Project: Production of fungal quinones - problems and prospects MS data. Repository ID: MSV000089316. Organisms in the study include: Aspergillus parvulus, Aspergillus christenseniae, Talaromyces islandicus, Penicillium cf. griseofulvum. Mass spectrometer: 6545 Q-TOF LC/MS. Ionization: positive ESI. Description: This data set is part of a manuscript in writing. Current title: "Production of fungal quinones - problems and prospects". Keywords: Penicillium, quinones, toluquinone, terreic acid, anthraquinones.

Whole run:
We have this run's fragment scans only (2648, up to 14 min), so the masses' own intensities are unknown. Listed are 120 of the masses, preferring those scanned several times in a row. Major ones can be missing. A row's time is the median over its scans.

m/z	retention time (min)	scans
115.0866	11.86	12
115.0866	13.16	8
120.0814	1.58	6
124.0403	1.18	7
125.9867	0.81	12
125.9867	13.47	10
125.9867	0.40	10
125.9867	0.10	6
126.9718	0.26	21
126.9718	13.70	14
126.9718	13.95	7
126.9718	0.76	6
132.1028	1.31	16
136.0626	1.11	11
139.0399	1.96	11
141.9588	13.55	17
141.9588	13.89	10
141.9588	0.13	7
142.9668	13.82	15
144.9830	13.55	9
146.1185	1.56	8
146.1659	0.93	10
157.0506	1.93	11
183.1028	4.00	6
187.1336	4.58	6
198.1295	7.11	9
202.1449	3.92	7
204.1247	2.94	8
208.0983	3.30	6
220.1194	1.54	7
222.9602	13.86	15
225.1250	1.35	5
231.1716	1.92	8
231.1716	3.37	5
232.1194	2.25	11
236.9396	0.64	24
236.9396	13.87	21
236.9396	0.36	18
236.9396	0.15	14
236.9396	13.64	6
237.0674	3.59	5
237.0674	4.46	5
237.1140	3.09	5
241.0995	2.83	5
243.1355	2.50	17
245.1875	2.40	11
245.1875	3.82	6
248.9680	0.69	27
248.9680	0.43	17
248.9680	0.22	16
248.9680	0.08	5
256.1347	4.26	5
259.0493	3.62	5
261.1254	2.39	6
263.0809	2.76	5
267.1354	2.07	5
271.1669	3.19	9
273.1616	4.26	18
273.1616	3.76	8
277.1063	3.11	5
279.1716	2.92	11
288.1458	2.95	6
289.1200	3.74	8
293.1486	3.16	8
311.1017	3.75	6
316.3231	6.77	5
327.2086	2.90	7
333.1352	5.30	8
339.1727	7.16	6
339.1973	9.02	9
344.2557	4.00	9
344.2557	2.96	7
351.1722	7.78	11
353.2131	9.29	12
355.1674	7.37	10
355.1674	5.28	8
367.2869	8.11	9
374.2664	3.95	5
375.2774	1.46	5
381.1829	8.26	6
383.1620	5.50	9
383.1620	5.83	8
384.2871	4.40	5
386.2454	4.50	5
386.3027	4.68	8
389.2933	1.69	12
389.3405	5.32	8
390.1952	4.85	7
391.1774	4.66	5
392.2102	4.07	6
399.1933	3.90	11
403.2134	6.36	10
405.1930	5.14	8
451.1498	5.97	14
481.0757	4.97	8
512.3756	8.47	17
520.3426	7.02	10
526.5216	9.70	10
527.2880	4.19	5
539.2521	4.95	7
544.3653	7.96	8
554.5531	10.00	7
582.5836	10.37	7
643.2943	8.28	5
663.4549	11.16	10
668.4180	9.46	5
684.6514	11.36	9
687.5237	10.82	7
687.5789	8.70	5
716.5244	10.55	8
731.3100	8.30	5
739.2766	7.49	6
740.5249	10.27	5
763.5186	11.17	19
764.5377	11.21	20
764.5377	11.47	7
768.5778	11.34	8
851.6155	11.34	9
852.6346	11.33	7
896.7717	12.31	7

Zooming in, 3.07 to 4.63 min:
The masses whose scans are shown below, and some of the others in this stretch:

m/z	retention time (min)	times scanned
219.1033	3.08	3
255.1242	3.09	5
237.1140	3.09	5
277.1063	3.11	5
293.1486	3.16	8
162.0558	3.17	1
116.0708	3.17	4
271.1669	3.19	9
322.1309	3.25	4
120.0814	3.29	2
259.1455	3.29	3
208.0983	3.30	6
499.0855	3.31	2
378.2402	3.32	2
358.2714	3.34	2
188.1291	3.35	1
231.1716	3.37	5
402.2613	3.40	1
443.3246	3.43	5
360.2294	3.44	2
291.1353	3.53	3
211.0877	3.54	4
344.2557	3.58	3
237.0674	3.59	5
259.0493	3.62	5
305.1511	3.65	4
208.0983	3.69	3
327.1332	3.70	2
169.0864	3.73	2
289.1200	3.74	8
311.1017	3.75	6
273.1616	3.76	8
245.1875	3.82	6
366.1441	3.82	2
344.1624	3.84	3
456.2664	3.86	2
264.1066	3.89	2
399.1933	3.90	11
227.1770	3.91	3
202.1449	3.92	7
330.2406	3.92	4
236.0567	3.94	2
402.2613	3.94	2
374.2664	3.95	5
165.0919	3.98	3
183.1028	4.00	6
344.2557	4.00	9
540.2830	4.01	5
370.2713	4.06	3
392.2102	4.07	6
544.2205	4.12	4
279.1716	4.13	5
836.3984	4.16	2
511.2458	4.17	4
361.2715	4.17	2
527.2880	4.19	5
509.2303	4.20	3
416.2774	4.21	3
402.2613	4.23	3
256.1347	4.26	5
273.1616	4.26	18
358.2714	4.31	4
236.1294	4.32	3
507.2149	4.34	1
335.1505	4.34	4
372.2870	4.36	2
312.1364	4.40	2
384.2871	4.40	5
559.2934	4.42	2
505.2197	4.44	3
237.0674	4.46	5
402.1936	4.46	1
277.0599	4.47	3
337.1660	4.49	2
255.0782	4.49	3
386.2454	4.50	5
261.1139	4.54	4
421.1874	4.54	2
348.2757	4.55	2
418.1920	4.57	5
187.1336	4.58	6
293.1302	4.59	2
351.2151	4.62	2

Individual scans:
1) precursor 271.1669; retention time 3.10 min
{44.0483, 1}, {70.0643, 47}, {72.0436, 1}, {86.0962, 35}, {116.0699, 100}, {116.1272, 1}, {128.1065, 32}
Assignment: Likely formula C13H22N2O4 ([M+H]+, ion C13H23N2O4+).
Structure candidates for C13H22N2O4 [M+H]+, most likely first: CC(=O)NC(CC(C)C)C(=O)N1CCCC1C(=O)O 0.10 | CCC(C)C(NC(C)=O)C(=O)N1CCCC1C(=O)O (in silico) 0.07 | not listed 0.83

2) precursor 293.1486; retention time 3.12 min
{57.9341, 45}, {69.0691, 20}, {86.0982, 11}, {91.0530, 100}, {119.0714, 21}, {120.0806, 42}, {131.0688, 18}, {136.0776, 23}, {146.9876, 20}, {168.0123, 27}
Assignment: Comes out with scan 1, and the two masses fit one molecule, C13H22N2O4, as [M+H]+ there and [M+Na]+ here. So this ion is probably C13H22N2NaO4+.

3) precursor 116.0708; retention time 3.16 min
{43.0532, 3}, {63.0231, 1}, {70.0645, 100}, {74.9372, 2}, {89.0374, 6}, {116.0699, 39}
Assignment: Mass differences fit CH2O2 to 70.0645. Likely formula C5H9NO2 ([M+H]+, ion C5H10NO2+).
Structure candidates for C5H9NO2 [M+H]+, most likely first: Proline, O=C(O)C1CCCN1 0.16 | not listed 0.84

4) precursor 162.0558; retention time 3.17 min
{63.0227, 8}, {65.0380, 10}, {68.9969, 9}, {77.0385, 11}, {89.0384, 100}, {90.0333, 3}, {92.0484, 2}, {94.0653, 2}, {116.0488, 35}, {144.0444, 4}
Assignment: Mass differences fit CH2O2 to 116.0488. [M+H]+ of C9H7NO2; best candidate, uncertain: 2,4-Quinolinediol, Oc1cc(O)c2ccccc2n1. Class: Quinolines and derivatives.
Structure candidates for C9H7NO2 [M+H]+, most likely first: 2,4-Quinolinediol, Oc1cc(O)c2ccccc2n1 0.61 | 2,8-Quinolinediol, O=c1ccc2cccc(O)c2[nH]1 0.04 | not listed 0.35

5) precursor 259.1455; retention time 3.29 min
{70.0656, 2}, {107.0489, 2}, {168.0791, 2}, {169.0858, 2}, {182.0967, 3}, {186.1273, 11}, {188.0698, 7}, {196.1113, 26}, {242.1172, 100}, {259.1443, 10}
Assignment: Mass differences fit NH3 to 242.1172. [M+H]+ of C15H18N2O2; best candidate, uncertain: CCCC1NC(C(=O)O)Cc2c1[nH]c1ccccc21.
Structure candidates for C15H18N2O2 [M+H]+, most likely first: CCCC1NC(C(=O)O)Cc2c1[nH]c1ccccc21 0.52 | CCC1(C)NC(C(=O)O)Cc2c1[nH]c1ccccc21 0.06 | CC(C)C1NC(C(=O)O)Cc2c1[nH]c1ccccc21 0.03 | not listed 0.39

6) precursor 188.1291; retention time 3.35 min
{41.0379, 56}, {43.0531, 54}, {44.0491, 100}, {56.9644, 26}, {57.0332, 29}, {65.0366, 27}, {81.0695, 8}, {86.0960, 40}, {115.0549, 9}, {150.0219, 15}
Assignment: Peaks explained: 86.0960 C5H12N+, 44.0491 C2H6N+, 43.0531 C3H7+, 41.0379 C3H5+. Likely formula C9H17NO3 ([M+H]+, ion C9H18NO3+). Class: Carboxylic acids and derivatives.

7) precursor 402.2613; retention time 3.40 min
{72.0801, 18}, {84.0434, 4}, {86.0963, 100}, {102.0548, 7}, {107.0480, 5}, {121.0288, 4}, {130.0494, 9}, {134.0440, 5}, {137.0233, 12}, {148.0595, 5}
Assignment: By mass alone: 130.0494 C5H8NO3+, 102.0548 C4H8NO2+, 86.0963 C5H12N+, 72.0801 C4H10N+. Often a marker: 86.0963 (leucine or isoleucine immonium); isomers are possible. Tentative formulas, best first: C19H36N3O6+, score 0.17.

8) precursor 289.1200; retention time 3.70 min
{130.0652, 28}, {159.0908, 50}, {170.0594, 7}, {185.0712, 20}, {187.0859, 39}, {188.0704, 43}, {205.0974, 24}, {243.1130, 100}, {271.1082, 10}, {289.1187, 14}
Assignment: Mass differences fit H2O to 271.1082, CH2O2 to 243.1130. Fragment formulas: 243.1130 C14H15N2O2+, 188.0704 C11H10NO2+, 187.0859 C11H11N2O+, 159.0908 C10H11N2+. [M+H]+ of C15H16N2O4, probably 3-(1H-indol-3-yl)-2-(3-oxobutanoylamino)propanoic acid, CC(=O)CC(=O)NC(Cc1c[nH]c2ccccc12)C(=O)O.
Structure candidates for C15H16N2O4 [M+H]+, most likely first: 3-(1H-indol-3-yl)-2-(3-oxobutanoylamino)propanoic acid, CC(=O)CC(=O)NC(Cc1c[nH]c2ccccc12)C(=O)O 0.75 | not listed 0.25

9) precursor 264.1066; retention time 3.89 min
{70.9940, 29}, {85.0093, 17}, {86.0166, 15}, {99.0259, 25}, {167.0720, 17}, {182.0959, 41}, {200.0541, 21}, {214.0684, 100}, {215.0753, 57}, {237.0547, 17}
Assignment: Fragments: 214.0684 C13H12NS+, 182.0959 C13H12N+, 99.0259 C5H7S+, 85.0093 C4H5S+, 70.9940 C3H3S+. Best ion formula, uncertain: C14H18NO2S+.

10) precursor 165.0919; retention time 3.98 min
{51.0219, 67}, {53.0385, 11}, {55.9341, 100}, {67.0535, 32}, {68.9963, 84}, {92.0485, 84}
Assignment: Assigned ions: 68.9963 C3HO2+, 67.0535 C5H7+, 53.0385 C4H5+, 51.0219 C4H3+. Likely formula C10H12O2 ([M+H]+, ion C10H13O2+).
Structure candidates for C10H12O2 [M+H]+, most likely first: Isopropyl benzoate, CC(C)OC(=O)c1ccccc1 0.42 | 6-(pent-2-en-1-yl)-2H-pyran-2-one, CCC=CCc1cccc(=O)o1 0.14 | 6-[(E)-pent-1-enyl]pyran-2-one, CCCC=Cc1cccc(=O)o1 0.11 | not listed 0.33

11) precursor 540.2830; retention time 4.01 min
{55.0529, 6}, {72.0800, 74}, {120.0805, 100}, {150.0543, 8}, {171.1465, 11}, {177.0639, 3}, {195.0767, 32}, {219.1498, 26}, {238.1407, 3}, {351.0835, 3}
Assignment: By mass alone: 120.0805 C8H10N+, 72.0800 C4H10N+. Often a marker: 120.0805 (phenylalanine immonium); isomers are possible.

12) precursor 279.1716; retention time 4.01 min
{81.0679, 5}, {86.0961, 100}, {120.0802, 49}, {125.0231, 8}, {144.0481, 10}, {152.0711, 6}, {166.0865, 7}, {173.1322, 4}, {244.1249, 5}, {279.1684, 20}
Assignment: Assigned ions: 173.1322 C13H17+, 166.0865 C9H12NO2+, 152.0711 C8H10NO2+, 125.0231 C6H5O3+, 120.0802 C8H10N+, 86.0961 C5H12N+. [M+H]+ of C15H22N2O3; a weak lead is H-Leu-Phe-OH, CC(C)CC(N)C(=O)NC(Cc1ccccc1)C(=O)O or something close to it.

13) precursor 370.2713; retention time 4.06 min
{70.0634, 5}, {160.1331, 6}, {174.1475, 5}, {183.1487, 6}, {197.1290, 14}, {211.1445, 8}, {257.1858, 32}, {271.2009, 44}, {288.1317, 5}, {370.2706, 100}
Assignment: Likely formula C19H35N3O4 ([M+H]+, ion C19H36N3O4+). This scan alone may not settle the call.

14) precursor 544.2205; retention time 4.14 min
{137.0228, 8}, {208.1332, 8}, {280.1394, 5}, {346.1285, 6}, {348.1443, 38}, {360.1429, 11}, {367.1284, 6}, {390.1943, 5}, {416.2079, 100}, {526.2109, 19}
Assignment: Tentative formulas, best first: C25H38NO10S+, score 0.09.

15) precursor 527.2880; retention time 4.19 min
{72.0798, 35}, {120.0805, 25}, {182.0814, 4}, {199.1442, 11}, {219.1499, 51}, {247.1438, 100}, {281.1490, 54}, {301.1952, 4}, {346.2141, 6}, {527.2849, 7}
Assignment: Fragment formulas: 281.1490 C14H21N2O4+, 247.1438 C14H19N2O2+, 219.1499 C13H19N2O+, 72.0798 C4H10N+. [M+H]+ of C28H38N4O6; a weak lead is Bilaid B, CC(C)C(NC(=O)C(N)Cc1ccccc1)C(=O)NC(C(=O)NC(Cc1ccc(O)cc1)C(=O)O)C(C)C or something close to it.

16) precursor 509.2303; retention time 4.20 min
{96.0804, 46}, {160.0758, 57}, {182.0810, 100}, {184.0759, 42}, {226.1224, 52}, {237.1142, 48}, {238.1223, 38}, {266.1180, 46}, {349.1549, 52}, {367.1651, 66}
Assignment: By mass alone: 96.0804 C6H10N+.

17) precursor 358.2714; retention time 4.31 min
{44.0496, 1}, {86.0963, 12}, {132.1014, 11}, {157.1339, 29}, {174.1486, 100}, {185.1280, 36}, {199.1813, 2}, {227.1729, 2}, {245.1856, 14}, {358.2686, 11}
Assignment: Peaks explained: 245.1856 C12H25N2O3+, 185.1280 C9H17N2O2+, 174.1486 C9H20NO2+, 157.1339 C8H17N2O+. Likely formula C18H35N3O4 ([M+H]+, ion C18H36N3O4+). Class: Polypeptides.

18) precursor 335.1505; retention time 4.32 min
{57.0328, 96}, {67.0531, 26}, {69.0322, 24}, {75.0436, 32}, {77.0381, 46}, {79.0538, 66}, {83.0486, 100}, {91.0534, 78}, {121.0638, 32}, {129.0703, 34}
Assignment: Fragments: 129.0703 C10H9+, 91.0534 C7H7+, 83.0486 C5H7O+, 79.0538 C6H7+, 77.0381 C6H5+, 57.0328 C3H5O+. Best ion formula, uncertain: C18H23O6+.

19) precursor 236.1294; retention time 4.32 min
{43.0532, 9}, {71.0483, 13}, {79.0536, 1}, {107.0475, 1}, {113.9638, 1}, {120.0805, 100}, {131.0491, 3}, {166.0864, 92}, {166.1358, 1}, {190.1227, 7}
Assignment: C13H17NO3, seen as [M+H]+. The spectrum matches Phe-C4:0, N(C(=O)CCC)C(Cc1ccccc1)C(=O)O (MSI level 2).

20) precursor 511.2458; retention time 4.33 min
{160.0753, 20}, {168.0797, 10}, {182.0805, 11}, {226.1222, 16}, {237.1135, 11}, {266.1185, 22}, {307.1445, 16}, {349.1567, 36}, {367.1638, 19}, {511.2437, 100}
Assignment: Unknown.

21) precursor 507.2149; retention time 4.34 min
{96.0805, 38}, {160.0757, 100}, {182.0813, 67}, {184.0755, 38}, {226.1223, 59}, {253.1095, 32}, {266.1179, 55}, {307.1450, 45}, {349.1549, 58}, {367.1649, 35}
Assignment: By mass alone: 96.0805 C6H10N+. Tentative formulas, best first: C28H31N2O7+, score 0.08.

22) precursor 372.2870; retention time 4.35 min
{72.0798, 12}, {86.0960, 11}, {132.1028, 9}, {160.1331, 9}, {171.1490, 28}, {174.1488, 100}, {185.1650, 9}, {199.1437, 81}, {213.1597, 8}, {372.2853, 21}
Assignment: Assigned product ions: 199.1437 C10H19N2O2+, 174.1488 C9H20NO2+. Likely formula C19H37N3O4 ([M+H]+, ion C19H38N3O4+).

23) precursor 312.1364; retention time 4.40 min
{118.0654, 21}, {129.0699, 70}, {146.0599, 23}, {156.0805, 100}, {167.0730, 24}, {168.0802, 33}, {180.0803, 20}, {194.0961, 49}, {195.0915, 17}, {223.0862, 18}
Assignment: Assigned ions: 194.0961 C14H12N+, 168.0802 C12H10N+, 156.0805 C11H10N+, 146.0599 C9H8NO+, 129.0699 C10H9+, 118.0654 C8H8N+. Likely formula C17H17N3O3 ([M+H]+, ion C17H18N3O3+).

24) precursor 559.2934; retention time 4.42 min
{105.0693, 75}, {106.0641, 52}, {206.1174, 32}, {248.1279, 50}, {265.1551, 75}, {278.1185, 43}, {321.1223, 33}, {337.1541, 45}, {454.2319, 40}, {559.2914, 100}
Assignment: Assigned product ions: 337.1541 C20H21N2O3+, 278.1185 C18H16NO2+, 265.1551 C14H21N2O3+, 248.1279 C14H18NO3+, 106.0641 C7H8N+, 105.0693 C8H9+. Likely formula C32H38N4O5 ([M+H]+, ion C32H39N4O5+).
Structure candidates for C32H38N4O5 [M+H]+, most likely first: CC(C)C(NC(=O)CC(NC(=O)CC(NC(=O)CC(N)c1ccccc1)c1ccccc1)c1ccccc1)C(=O)O (in silico) 0.20 | not listed 0.80

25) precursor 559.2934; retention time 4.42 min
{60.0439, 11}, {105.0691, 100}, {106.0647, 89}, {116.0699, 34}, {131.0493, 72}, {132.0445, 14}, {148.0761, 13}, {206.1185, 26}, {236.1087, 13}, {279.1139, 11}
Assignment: Assigned product ions: 148.0761 C9H10NO+, 132.0445 C8H6NO+, 131.0493 C9H7O+, 116.0699 C5H10NO2+, 106.0647 C7H8N+, 105.0691 C8H9+. Likely formula C32H38N4O5 ([M+H]+, ion C32H39N4O5+).
Structure candidates for C32H38N4O5 [M+H]+, most likely first: CC(C)C(NC(=O)CC(NC(=O)CC(NC(=O)CC(N)c1ccccc1)c1ccccc1)c1ccccc1)C(=O)O (in silico) 0.11 | not listed 0.89

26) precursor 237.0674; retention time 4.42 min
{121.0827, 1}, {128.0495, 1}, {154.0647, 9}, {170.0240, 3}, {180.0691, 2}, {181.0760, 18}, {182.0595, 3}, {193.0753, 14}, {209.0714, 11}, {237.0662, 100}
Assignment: Mass differences fit CO to 209.0714, CO2 to 193.0753. Assigned product ions: 193.0753 C13H9N2+, 181.0760 C12H9N2+. Likely formula C14H8N2O2 ([M+H]+, ion C14H9N2O2+).
Structure candidates for C14H8N2O2 [M+H]+, most likely first: O=c1oc2ccncc2c2c1[nH]c1ccccc12 0.17 | O=c1oc2c(nc3ccccn32)c2ccccc12 0.04 | Quinolactacide, O=C1c2c([nH]c3ccccc3c2=O)-c2cccn21 0.04 | not listed 0.75

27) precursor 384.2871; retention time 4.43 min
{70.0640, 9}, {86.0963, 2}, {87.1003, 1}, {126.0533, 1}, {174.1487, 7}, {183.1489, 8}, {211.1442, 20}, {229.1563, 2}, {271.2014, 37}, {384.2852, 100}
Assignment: Peaks explained: 271.2014 C14H27N2O3+, 211.1442 C11H19N2O2+, 70.0640 C4H8N+. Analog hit: diprotin A | CCC(C)C(N)C(=O)N1CCCC1C(=O)NC(C(=O)O)C(C)CC | [M+H]+ | delta +42.0470 | +C3H6. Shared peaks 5, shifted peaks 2. Formula C20H37N3O4, [M+H]+. Treat the relationship as a lead only.

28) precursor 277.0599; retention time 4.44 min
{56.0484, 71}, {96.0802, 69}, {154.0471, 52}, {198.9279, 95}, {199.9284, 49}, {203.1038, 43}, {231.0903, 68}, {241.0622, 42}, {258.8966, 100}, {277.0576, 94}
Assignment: Ion formula C14H10N2NaO3+; adduct and structure open. This ion alone may not settle the call. Some main peaks are unassigned, so the spectrum may be mixed.

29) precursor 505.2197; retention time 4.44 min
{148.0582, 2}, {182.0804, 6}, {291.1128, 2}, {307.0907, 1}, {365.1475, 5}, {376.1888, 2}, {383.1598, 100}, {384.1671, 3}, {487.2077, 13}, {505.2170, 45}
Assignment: Unknown.

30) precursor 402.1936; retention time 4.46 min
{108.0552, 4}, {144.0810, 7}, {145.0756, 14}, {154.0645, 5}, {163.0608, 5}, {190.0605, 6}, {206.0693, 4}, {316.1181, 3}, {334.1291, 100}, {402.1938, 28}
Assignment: Fragments: 334.1291 C18H16N5O2+, 145.0756 C9H9N2+, 144.0810 C10H10N+. Likely formula C23H23N5O2 ([M+H]+, ion C23H24N5O2+).
Structure candidates for C23H23N5O2 [M+H]+, most likely first: C=CC(C)(C)n1cnc(C=C2NC(=O)C3Cc4c([nH]c5ccccc45)CN3C2=O)c1 (in silico) 0.06 | C=CC(C)(C)C12C=c3c(O)nc(=Cc4cnc[nH]4)c(=O)n3C1N(C)c1ccccc12 (in silico) 0.05 | not listed 0.89

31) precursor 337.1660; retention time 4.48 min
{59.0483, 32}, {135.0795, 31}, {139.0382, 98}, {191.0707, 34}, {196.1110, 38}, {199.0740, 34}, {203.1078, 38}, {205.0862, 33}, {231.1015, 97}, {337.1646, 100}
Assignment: Fragments: 231.1015 C14H15O3+, 191.0707 C11H11O3+, 139.0382 C7H7O3+. Best ion formula, uncertain: C18H25O6+.

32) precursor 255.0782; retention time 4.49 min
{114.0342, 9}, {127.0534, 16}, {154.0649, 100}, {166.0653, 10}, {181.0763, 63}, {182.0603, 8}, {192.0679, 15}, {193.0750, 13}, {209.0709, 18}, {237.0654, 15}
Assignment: Likely formula C14H10N2O3 ([M+H]+, ion C14H11N2O3+).
Structure candidates for C14H10N2O3 [M+H]+, most likely first: 4-oxo-7-pyrrol-1-yl-1H-quinoline-3-carboxylic acid, O=C(O)c1c[nH]c2cc(-n3cccc3)ccc2c1=O 0.16 | 4-oxo-2-(1H-pyrrol-2-yl)-3H-quinoline-3-carboxylic acid, O=C(O)C1C(=O)c2ccccc2N=C1c1ccc[nH]1 0.13 | 1-oxo-4-(1H-pyrrol-2-yl)-2H-isoquinoline-3-carboxylic acid, O=C(O)c1[nH]c(=O)c2ccccc2c1-c1ccc[nH]1 0.05 | 2-oxo-7-pyrrol-1-yl-1H-quinoline-3-carboxylic acid, O=C(O)c1cc2ccc(-n3cccc3)cc2[nH]c1=O 0.04 | O=C1Nc2ccccc2C1=Cc1cc(C(=O)O)c[nH]1 0.03 | not listed 0.59

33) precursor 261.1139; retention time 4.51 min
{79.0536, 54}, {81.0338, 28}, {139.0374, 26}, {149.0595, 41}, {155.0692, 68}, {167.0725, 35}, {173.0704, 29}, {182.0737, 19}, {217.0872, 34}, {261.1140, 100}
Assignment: By mass alone: 81.0338 C5H5O+, 79.0536 C6H7+.

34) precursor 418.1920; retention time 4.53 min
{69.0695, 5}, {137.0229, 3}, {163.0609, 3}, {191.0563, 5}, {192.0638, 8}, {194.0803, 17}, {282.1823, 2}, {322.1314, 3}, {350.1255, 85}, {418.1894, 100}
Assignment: Mass differences fit C5H8 to 350.1255. [M+H]+ of C23H23N5O3; best candidate, uncertain: C=CC(C)(C)C12CC3C(=O)NC(=Cc4c[nH]cn4)C(=O)N3C1N(C=O)c1ccccc12. This scan alone may not settle the call.
Structure candidates for C23H23N5O3 [M+H]+, most likely first: C=CC(C)(C)C12CC3C(=O)NC(=Cc4c[nH]cn4)C(=O)N3C1N(C=O)c1ccccc12 0.70 | not listed 0.30

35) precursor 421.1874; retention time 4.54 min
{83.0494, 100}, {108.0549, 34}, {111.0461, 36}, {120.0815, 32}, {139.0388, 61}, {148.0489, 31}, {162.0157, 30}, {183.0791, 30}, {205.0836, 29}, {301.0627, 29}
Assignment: By mass alone: 120.0815 C8H10N+, 108.0549 C5H6N3+, 83.0494 C5H7O+. Often a marker: 120.0815 (phenylalanine immonium); isomers are possible.

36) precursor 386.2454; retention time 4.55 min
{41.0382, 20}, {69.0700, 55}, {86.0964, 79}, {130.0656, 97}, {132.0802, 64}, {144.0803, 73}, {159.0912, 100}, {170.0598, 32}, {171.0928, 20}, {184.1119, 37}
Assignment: Assigned ions: 159.0912 C10H11N2+, 130.0656 C9H8N+, 86.0964 C5H12N+. Likely formula C22H31N3O3 ([M+H]+, ion C22H32N3O3+).
Structure candidates for C22H31N3O3 [M+H]+, most likely first: C=CC(C)(C)n1cc(CC(N)C(=O)NC(C(=O)O)C(C)CC)c2ccccc21 (in silico) 0.12 | C=CC(C)(C)n1cc(CC(N)C(=O)NC(CC(C)C)C(=O)O)c2ccccc21 (in silico) 0.04 | not listed 0.84

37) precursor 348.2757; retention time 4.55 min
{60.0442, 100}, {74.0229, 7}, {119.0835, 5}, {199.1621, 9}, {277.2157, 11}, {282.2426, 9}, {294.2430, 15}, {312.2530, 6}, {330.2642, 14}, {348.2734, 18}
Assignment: Assigned product ions: 330.2642 C18H36NO4+, 294.2430 C18H32NO2+, 60.0442 C2H6NO+. Best ion formula, uncertain: C18H38NO5+.

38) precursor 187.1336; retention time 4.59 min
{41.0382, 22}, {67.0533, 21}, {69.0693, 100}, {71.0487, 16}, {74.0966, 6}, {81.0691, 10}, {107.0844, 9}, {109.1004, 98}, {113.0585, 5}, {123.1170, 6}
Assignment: Fragments: 109.1004 C8H13+, 69.0693 C5H9+, 41.0382 C3H5+. Likely formula C10H18O3 ([M+H]+, ion C10H19O3+).
Structure candidates for C10H18O3 [M+H]+, most likely first: 2-(2,6,6-trimethyloxan-2-yl)acetic acid, CC1(C)CCCC(C)(CC(=O)O)O1 0.12 | not listed 0.88

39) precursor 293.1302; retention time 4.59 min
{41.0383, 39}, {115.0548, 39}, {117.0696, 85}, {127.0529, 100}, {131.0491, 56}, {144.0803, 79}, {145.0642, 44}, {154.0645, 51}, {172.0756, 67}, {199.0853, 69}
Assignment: Assigned ions: 144.0803 C10H10N+, 127.0529 C10H7+, 117.0696 C9H9+. Likely formula C18H16N2O2 ([M+H]+, ion C18H17N2O2+).
Structure candidates for C18H16N2O2 [M+H]+, most likely first: 4-({5-[(4-hydroxyphenyl)methyl]pyrazin-2-yl}methyl)phenol, Oc1ccc(Cc2cnc(Cc3ccc(O)cc3)cn2)cc1 0.44 | not listed 0.56

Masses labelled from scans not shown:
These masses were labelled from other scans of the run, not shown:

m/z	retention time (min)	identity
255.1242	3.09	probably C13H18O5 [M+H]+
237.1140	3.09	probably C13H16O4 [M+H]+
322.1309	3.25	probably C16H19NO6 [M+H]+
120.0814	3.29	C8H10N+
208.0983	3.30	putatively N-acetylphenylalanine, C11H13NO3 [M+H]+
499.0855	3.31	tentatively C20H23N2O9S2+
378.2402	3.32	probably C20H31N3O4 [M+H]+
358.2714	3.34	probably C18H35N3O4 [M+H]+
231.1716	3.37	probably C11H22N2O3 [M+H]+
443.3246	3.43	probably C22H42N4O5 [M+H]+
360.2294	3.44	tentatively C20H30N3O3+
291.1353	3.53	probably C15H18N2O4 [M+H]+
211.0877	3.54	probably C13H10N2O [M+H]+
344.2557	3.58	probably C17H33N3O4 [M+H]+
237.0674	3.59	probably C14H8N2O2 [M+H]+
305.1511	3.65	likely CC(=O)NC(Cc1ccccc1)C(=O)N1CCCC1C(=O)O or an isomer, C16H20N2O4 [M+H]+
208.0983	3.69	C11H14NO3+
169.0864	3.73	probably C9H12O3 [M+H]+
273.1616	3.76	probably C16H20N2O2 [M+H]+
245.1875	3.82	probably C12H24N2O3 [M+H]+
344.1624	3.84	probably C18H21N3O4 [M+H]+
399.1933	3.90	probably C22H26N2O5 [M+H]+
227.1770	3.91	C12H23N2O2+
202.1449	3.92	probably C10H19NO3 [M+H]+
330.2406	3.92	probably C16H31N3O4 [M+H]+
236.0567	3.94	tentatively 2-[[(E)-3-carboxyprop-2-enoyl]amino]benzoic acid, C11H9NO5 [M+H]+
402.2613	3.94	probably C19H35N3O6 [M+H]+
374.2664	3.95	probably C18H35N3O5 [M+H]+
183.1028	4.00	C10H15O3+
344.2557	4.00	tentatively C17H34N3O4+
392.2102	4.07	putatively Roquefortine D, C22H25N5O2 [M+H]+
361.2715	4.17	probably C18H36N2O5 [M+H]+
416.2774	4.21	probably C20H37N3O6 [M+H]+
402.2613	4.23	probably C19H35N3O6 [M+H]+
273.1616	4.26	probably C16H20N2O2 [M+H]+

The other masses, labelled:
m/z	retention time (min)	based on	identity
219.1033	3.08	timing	probably [M+H-2H2O]+ of the molecule that gives 255.1242 (C13H18O5)
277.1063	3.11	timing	probably [M+Na]+ of the molecule that gives 255.1242 (C13H18O5)
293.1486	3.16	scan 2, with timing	probably [M+Na]+ of the molecule that gives 271.1669 (C13H22N2O4)
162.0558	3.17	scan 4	tentatively 2,4-Quinolinediol, C9H7NO2 [M+H]+
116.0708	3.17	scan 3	probably C5H9NO2 [M+H]+
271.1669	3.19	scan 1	probably C13H22N2O4 [M+H]+
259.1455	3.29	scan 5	tentatively CCCC1NC(C(=O)O)Cc2c1[nH]c1ccccc21, C15H18N2O2 [M+H]+
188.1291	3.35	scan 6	probably C9H17NO3 [M+H]+
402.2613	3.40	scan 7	unassigned
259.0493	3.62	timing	probably [M+Na]+ of the molecule that gives 237.0674 (C14H8N2O2)
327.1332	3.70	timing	probably [M+Na]+ of the molecule that gives 305.1511 (likely CC(=O)NC(Cc1ccccc1)C(=O)N1CCCC1C(=O)O or an isomer)
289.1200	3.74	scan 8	likely 3-(1H-indol-3-yl)-2-(3-oxobutanoylamino)propanoic acid, C15H16N2O4 [M+H]+
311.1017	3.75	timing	probably [M+Na]+ of the molecule that gives 289.1200 (C15H16N2O4)
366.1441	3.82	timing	probably [M+Na]+ of the molecule that gives 344.1624 (C18H21N3O4)
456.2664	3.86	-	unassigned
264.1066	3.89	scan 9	tentatively C14H18NO2S+
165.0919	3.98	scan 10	probably C10H12O2 [M+H]+
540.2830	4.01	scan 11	unassigned
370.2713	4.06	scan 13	probably C19H35N3O4 [M+H]+
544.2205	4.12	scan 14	unassigned
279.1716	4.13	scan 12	tentatively H-Leu-Phe-OH or an isomer, C15H22N2O3 [M+H]+
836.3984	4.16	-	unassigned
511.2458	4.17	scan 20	unassigned
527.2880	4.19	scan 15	tentatively Bilaid B or an isomer, C28H38N4O6 [M+H]+
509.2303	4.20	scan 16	unassigned
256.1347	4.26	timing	probably [M+H-NH3]+ of the molecule that gives 273.1616 (C16H20N2O2)
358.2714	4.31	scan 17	probably C18H35N3O4 [M+H]+
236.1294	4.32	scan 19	putatively Phe-C4:0, C13H17NO3 [M+H]+
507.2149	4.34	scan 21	unassigned
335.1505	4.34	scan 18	tentatively C18H23O6+
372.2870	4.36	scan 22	probably C19H37N3O4 [M+H]+
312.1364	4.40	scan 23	probably C17H17N3O3 [M+H]+
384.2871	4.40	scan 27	probably C20H37N3O4 [M+H]+
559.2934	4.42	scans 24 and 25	probably C32H38N4O5 [M+H]+
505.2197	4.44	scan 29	unassigned
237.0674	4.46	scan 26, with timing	probably [M+H-H2O]+ of the molecule that gives 255.0782 (C14H10N2O3)
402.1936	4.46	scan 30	probably C23H23N5O2 [M+H]+
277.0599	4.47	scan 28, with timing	probably [M+Na]+ of the molecule that gives 255.0782 (C14H10N2O3)
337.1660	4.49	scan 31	tentatively C18H25O6+
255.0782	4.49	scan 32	probably C14H10N2O3 [M+H]+
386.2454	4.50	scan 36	probably C22H31N3O3 [M+H]+
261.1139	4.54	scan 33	unassigned
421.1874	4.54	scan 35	unassigned
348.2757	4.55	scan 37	tentatively C18H38NO5+
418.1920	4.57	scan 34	tentatively C=CC(C)(C)C12CC3C(=O)NC(=Cc4c[nH]cn4)C(=O)N3C1N(C=O)c1ccccc12, C23H23N5O3 [M+H]+
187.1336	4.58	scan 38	probably C10H18O3 [M+H]+
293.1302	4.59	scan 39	probably C18H16N2O2 [M+H]+
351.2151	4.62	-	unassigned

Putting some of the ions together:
- At 3.09 min, 3 masses probably come from one molecule, C13H18O5: 255.1242 [M+H]+, 277.1063 [M+Na]+ and 219.1033 [M+H-2H2O]+.
- At 3.19 min, 2 masses probably come from one molecule, C13H22N2O4: 271.1669 [M+H]+ and 293.1486 [M+Na]+.
- At 3.59 min, 2 masses probably come from one molecule, C14H8N2O2: 237.0674 [M+H]+ and 259.0493 [M+Na]+.
- At 3.65 min, 2 masses probably come from one molecule, likely CC(=O)NC(Cc1ccccc1)C(=O)N1CCCC1C(=O)O or an isomer (C16H20N2O4): 305.1511 [M+H]+ and 327.1332 [M+Na]+.
- At 3.74 min, 2 masses probably come from one molecule, likely 3-(1H-indol-3-yl)-2-(3-oxobutanoylamino)propanoic acid (C15H16N2O4): 289.1200 [M+H]+ and 311.1017 [M+Na]+.
- At 3.84 min, 2 masses probably come from one molecule, C18H21N3O4: 344.1624 [M+H]+ and 366.1441 [M+Na]+.
- At 4.26 min, 2 masses probably come from one molecule, C16H20N2O2: 273.1616 [M+H]+ and 256.1347 [M+H-NH3]+.
- At 4.49 min, 3 masses probably come from one molecule, C14H10N2O3: 255.0782 [M+H]+, 277.0599 [M+Na]+ and 237.0674 [M+H-H2O]+.